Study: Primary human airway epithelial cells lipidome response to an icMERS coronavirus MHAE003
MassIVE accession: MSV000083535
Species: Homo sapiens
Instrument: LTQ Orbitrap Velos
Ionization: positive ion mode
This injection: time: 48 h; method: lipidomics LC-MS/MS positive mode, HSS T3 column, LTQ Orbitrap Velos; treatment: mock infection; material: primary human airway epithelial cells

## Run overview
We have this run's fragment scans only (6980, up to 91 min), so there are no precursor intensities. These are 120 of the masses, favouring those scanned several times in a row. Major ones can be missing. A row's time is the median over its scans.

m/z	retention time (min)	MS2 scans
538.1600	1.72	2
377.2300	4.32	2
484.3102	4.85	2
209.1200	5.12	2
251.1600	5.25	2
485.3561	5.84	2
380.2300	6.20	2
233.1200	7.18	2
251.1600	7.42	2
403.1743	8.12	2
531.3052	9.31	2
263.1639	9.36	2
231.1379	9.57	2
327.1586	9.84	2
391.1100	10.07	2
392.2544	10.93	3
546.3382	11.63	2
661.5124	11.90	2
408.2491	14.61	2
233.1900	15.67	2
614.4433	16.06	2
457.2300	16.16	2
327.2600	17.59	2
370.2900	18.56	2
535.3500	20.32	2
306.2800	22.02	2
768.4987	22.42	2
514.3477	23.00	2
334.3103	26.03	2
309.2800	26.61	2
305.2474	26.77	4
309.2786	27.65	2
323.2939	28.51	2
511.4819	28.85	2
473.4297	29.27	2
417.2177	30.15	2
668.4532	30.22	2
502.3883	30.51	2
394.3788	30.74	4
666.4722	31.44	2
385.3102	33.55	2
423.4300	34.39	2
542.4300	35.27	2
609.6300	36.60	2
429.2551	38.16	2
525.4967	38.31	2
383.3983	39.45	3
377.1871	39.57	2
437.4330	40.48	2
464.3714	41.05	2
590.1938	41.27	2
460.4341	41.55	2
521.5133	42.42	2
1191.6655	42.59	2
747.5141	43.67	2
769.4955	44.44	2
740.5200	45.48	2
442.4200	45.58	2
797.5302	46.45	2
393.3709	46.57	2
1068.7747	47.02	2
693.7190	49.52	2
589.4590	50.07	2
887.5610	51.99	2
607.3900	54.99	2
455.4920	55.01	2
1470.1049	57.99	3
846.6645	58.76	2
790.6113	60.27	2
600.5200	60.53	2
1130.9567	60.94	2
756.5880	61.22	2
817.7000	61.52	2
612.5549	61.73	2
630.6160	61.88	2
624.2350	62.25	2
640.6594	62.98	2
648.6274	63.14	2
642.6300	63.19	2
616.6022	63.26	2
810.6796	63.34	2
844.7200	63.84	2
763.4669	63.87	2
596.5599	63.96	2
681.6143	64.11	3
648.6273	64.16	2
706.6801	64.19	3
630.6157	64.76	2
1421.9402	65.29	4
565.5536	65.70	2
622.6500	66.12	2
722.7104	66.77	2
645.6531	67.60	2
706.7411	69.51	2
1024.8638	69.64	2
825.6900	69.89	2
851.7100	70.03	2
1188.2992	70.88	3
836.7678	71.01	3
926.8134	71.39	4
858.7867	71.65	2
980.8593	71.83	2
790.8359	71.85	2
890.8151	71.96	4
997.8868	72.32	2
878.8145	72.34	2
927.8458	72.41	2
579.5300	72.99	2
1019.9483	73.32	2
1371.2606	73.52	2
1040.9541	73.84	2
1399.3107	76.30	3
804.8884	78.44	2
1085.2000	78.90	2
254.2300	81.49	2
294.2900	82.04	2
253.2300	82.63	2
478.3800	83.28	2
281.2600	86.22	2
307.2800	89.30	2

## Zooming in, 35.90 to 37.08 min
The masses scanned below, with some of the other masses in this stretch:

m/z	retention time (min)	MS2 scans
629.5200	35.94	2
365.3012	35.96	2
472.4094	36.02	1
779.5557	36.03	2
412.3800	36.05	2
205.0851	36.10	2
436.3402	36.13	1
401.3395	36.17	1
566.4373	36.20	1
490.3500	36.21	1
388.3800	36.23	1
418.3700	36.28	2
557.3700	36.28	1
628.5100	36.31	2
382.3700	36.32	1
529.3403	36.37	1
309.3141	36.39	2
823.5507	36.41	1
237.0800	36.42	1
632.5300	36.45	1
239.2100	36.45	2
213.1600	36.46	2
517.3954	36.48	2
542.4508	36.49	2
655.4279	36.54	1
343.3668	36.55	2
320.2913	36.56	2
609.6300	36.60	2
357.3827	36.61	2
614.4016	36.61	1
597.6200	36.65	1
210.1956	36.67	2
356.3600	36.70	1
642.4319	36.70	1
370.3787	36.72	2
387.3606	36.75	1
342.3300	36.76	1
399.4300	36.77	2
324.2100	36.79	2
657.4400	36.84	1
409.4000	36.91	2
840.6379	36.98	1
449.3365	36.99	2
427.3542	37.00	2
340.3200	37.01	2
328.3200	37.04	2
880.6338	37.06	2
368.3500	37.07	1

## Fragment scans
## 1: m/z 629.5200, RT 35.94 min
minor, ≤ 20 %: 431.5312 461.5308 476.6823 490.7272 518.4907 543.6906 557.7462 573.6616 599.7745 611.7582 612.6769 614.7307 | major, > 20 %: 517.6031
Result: Reads as inorganic or metal-containing ion. A better scan would help confirm this. Confidence 0.78.

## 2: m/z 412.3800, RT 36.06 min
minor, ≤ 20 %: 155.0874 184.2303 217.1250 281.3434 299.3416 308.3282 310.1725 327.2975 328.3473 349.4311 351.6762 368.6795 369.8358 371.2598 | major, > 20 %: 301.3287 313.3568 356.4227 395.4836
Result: Composition C25H50NO3+; not identified further. A better scan would help confirm this. Some main peaks are unassigned, so the spectrum may be mixed.

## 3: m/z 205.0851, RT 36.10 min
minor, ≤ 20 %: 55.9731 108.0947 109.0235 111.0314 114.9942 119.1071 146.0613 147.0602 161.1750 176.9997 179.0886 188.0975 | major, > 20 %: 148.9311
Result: Ion formula probably C12H13O3+. A better scan would help confirm this. Some main peaks are unassigned, so the spectrum may be mixed.

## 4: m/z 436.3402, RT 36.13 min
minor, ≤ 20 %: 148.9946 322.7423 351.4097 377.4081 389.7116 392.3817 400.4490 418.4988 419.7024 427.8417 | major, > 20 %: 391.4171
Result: Ion formula probably C26H46NO4+. Some main peaks are unassigned, so the spectrum may be mixed.

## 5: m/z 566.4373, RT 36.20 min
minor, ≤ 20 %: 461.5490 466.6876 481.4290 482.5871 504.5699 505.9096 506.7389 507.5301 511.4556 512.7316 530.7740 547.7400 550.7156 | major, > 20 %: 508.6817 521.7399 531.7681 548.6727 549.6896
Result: Ion formula probably C33H60NO6+. A better scan would help confirm this. Some main peaks are unassigned, so the spectrum may be mixed.

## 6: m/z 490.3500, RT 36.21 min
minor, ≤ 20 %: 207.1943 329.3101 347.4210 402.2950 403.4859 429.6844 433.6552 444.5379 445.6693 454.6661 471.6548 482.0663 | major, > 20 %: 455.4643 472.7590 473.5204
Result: Ion formula probably C29H48NO5+. A better scan would help confirm this. Some main peaks are unassigned, so the spectrum may be mixed.

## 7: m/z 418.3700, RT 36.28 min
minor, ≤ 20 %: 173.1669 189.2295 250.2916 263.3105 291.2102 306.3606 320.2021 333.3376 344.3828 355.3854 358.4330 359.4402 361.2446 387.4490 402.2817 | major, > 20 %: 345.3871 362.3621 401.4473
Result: Ion formula probably C27H48NO2+. A better scan would help confirm this. Some main peaks are unassigned, so the spectrum may be mixed.

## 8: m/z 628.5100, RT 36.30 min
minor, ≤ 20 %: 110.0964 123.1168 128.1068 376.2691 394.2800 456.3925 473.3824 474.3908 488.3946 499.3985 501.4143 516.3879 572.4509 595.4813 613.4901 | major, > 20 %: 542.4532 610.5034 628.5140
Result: Candidate ion formulas, none certain: C36H70NO7+ 0.89. The first would be C36H69NO7 as [M+H]+. Under C36H70NO7+: assigned ions: 610.5034 C36H68NO6+, 572.4509 C32H62NO7+, 516.3879 C28H54NO7+, 501.4143 C29H57O6+, 499.3985 C29H55O6+, 488.3946 C27H54NO6+, 473.3824 C27H53O6+, 394.2800 C19H40NO7+, 376.2691 C19H38NO6+, 128.1068 C7H14NO+, 123.1168 C9H15+, 110.0964 C7H12N+. Losses from the precursor: H2O to 610.5034, C4H8 to 572.4509.

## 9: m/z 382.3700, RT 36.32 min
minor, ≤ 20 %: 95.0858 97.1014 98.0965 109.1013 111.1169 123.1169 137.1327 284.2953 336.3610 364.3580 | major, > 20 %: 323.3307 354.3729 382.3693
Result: C24H48NO2+; most likely C24H47NO2 as [M+H]+. No structure assigned. Confidence 0.76.
Fragment ions:
323.3307 C22H43O+
354.3729 C23H48NO+
364.3580 C24H46NO+
382.3693 C24H48NO2+ precursor

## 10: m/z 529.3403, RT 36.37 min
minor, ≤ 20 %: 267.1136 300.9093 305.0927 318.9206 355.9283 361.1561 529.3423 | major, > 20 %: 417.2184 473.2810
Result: Ion formula probably C32H50O4P+. Confidence 0.52.
Fragment ions:
361.1561 C20H26O4P+
417.2184 C24H34O4P+
473.2810 C28H42O4P+
529.3423 C32H50O4P+ precursor

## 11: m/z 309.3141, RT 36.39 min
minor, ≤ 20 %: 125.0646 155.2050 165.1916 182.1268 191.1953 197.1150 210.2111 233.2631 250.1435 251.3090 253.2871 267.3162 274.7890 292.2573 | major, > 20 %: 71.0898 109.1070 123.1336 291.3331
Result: Composition C21H41O+; not identified further. A better scan would help confirm this. Some main peaks are unassigned, so the spectrum may be mixed.

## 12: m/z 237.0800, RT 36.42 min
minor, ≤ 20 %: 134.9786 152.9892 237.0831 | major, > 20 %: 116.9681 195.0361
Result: Reads as inorganic or metal-containing ion. Confidence 0.93.

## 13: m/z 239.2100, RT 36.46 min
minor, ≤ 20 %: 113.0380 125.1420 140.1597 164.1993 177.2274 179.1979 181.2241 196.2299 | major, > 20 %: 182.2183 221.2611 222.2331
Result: Composition C14H27N2O+; not identified further. A better scan would help confirm this. Some main peaks are unassigned, so the spectrum may be mixed.

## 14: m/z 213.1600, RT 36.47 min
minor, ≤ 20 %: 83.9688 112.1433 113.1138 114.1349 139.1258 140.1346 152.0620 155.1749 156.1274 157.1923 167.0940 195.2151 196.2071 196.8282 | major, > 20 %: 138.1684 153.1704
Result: Composition C11H21N2O2+; not identified further. A better scan would help confirm this. Some main peaks are unassigned, so the spectrum may be mixed.

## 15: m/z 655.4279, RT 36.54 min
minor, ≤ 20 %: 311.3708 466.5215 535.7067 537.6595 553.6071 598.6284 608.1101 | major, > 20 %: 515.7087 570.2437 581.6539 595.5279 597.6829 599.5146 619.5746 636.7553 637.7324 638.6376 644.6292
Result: Ion formula probably C38H59N2O7+. Another ion of the same compound would help confirm this.

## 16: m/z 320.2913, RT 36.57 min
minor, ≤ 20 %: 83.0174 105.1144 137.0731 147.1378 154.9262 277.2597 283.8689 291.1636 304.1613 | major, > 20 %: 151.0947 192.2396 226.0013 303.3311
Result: Low-mass fragments fit 147.1378 C8H19O2+, 105.1144 C3H13N4+.

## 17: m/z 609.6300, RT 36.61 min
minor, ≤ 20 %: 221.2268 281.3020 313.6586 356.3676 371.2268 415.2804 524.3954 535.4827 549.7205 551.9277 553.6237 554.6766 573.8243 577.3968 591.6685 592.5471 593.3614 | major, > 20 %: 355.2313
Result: Reads as siloxane background ion. A better scan would help confirm this. Confidence 0.93.

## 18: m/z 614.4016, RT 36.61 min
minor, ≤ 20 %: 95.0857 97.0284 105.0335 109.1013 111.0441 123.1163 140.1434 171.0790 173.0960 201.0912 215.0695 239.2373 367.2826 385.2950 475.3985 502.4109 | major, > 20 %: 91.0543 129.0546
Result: C36H56NO7+; most likely C36H52O7 as [M+NH4]+. No structure assigned. Confidence 0.86.
Fragment ions:
91.0543 C7H7+
105.0335 C7H5O+
111.0441 C6H7O2+
129.0546 C6H9O3+
239.2373 C16H31O+
385.2950 C22H41O5+
Ranked candidates for C36H52O7 [M+NH4]+:
CCCCCCCCCCCCCCCC(=O)OCC(O)C1OC(c2ccccc2)OC2COC(c3ccccc3)OC21: 0.18
CC(C)CCCCCCCCCCCCC(=O)OCC(O)C1OC(c2ccccc2)OC2COC(c3ccccc3)OC21: 0.10
none of these: 0.72

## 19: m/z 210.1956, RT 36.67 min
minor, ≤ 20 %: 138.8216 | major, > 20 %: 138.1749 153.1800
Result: Composition C12H24N3+; not identified further. A better scan would help confirm this. Some main peaks are unassigned, so the spectrum may be mixed.

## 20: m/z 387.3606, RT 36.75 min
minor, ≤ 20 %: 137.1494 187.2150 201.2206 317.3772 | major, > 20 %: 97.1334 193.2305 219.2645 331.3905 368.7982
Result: Composition C27H47O+; not identified further. A better scan would help confirm this. Some main peaks are unassigned, so the spectrum may be mixed.

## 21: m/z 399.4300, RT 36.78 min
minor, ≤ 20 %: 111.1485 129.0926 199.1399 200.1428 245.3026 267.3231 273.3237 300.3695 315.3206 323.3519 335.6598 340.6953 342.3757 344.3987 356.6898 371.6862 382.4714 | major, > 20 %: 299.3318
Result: Candidate ion formulas, none certain: C25H55N2O+ 0.15.

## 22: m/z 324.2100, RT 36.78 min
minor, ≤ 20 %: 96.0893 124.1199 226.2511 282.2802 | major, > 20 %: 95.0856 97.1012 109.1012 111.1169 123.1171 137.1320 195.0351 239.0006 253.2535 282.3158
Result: Candidate ion formulas, none certain: C17H30N3OS+ 0.12. Low-mass fragments fit 137.1320 C10H17+, 123.1171 C9H15+, 111.1169 C8H15+, 109.1012 C8H13+, 97.1012 C7H13+, 95.0856 C7H11+.

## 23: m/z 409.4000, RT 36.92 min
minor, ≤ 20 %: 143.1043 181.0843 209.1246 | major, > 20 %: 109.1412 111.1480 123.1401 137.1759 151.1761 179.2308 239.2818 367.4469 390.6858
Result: Composition C27H53O2+; not identified further. A better scan would help confirm this. Some main peaks are unassigned, so the spectrum may be mixed.

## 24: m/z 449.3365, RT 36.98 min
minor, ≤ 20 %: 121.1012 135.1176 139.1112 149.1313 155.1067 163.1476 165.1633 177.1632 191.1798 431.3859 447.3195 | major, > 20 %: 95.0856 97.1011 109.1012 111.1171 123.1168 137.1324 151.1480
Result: Candidate ion formulas, none certain: C26H45N2O4+ 0.56. The first would be C26H44N2O4 as [M+H]+. Under C26H45N2O4+: fragment formulas: 191.1798 C14H23+, 177.1632 C13H21+, 165.1633 C12H21+, 163.1476 C12H19+, 155.1067 C9H15O2+, 151.1480 C11H19+, 149.1313 C11H17+, 139.1112 C9H15O+, 137.1324 C10H17+, 135.1176 C10H15+, 123.1168 C9H15+, 121.1012 C9H13+, 111.1171 C8H15+, 109.1012 C8H13+, 97.1011 C7H13+, 95.0856 C7H11+.

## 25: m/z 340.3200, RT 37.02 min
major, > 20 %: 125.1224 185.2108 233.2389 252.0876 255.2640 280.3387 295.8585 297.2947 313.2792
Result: Ion formula probably C21H42NO2+. Some main peaks are unassigned, so the spectrum may be mixed.

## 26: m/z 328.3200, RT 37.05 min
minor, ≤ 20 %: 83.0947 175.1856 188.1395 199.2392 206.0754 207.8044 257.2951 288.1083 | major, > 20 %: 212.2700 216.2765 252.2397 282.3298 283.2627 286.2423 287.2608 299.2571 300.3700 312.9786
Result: Composition C20H42NO2+; not identified further. Some main peaks are unassigned, so the spectrum may be mixed.

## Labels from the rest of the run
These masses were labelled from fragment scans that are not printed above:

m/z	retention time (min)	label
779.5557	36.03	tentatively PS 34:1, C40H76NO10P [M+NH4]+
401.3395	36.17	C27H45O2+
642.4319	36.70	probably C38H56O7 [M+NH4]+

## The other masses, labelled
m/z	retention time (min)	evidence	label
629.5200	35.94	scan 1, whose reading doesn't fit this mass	no label
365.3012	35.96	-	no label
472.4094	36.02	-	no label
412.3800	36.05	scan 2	probably C25H50NO3+ (the spectrum may be mixed)
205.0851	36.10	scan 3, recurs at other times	tentatively C12H13O3+ (the spectrum may be mixed) (perhaps background, or a peak's tail)
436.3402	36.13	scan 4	tentatively C26H46NO4+ (the spectrum may be mixed)
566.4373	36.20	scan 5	tentatively C33H60NO6+ (the spectrum may be mixed)
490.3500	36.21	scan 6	tentatively C29H48NO5+ (the spectrum may be mixed)
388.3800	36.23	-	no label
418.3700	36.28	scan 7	tentatively C27H48NO2+ (the spectrum may be mixed)
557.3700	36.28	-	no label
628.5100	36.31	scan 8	no label
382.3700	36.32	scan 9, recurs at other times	probably C24H47NO2 [M+H]+ (perhaps background, or a peak's tail)
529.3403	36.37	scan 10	tentatively C32H50O4P+
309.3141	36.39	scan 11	probably C21H41O+ (the spectrum may be mixed)
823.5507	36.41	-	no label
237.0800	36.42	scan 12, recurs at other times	probably an inorganic or metal-containing ion (perhaps background, or a peak's tail)
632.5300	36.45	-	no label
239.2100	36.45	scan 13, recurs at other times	probably C14H27N2O+ (the spectrum may be mixed) (perhaps background, or a peak's tail)
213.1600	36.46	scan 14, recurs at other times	probably C11H21N2O2+ (the spectrum may be mixed) (perhaps background, or a peak's tail)
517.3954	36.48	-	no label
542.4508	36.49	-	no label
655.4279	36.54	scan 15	tentatively C38H59N2O7+
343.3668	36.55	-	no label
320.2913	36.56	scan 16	no label
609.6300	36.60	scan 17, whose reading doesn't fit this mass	no label
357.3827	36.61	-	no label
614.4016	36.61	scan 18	probably C36H52O7 [M+NH4]+
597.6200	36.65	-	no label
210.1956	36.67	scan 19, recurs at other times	probably C12H24N3+ (the spectrum may be mixed) (perhaps background, or a peak's tail)
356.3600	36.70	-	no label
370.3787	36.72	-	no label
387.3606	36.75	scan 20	probably C27H47O+ (the spectrum may be mixed)
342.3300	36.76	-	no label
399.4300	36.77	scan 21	no label
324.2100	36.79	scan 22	no label
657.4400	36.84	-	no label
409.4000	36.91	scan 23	probably C27H53O2+ (the spectrum may be mixed)
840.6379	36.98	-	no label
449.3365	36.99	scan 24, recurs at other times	no label (perhaps background, or a peak's tail)
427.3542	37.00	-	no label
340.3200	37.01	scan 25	tentatively C21H42NO2+ (the spectrum may be mixed)
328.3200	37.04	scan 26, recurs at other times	probably C20H42NO2+ (the spectrum may be mixed) (perhaps background, or a peak's tail)
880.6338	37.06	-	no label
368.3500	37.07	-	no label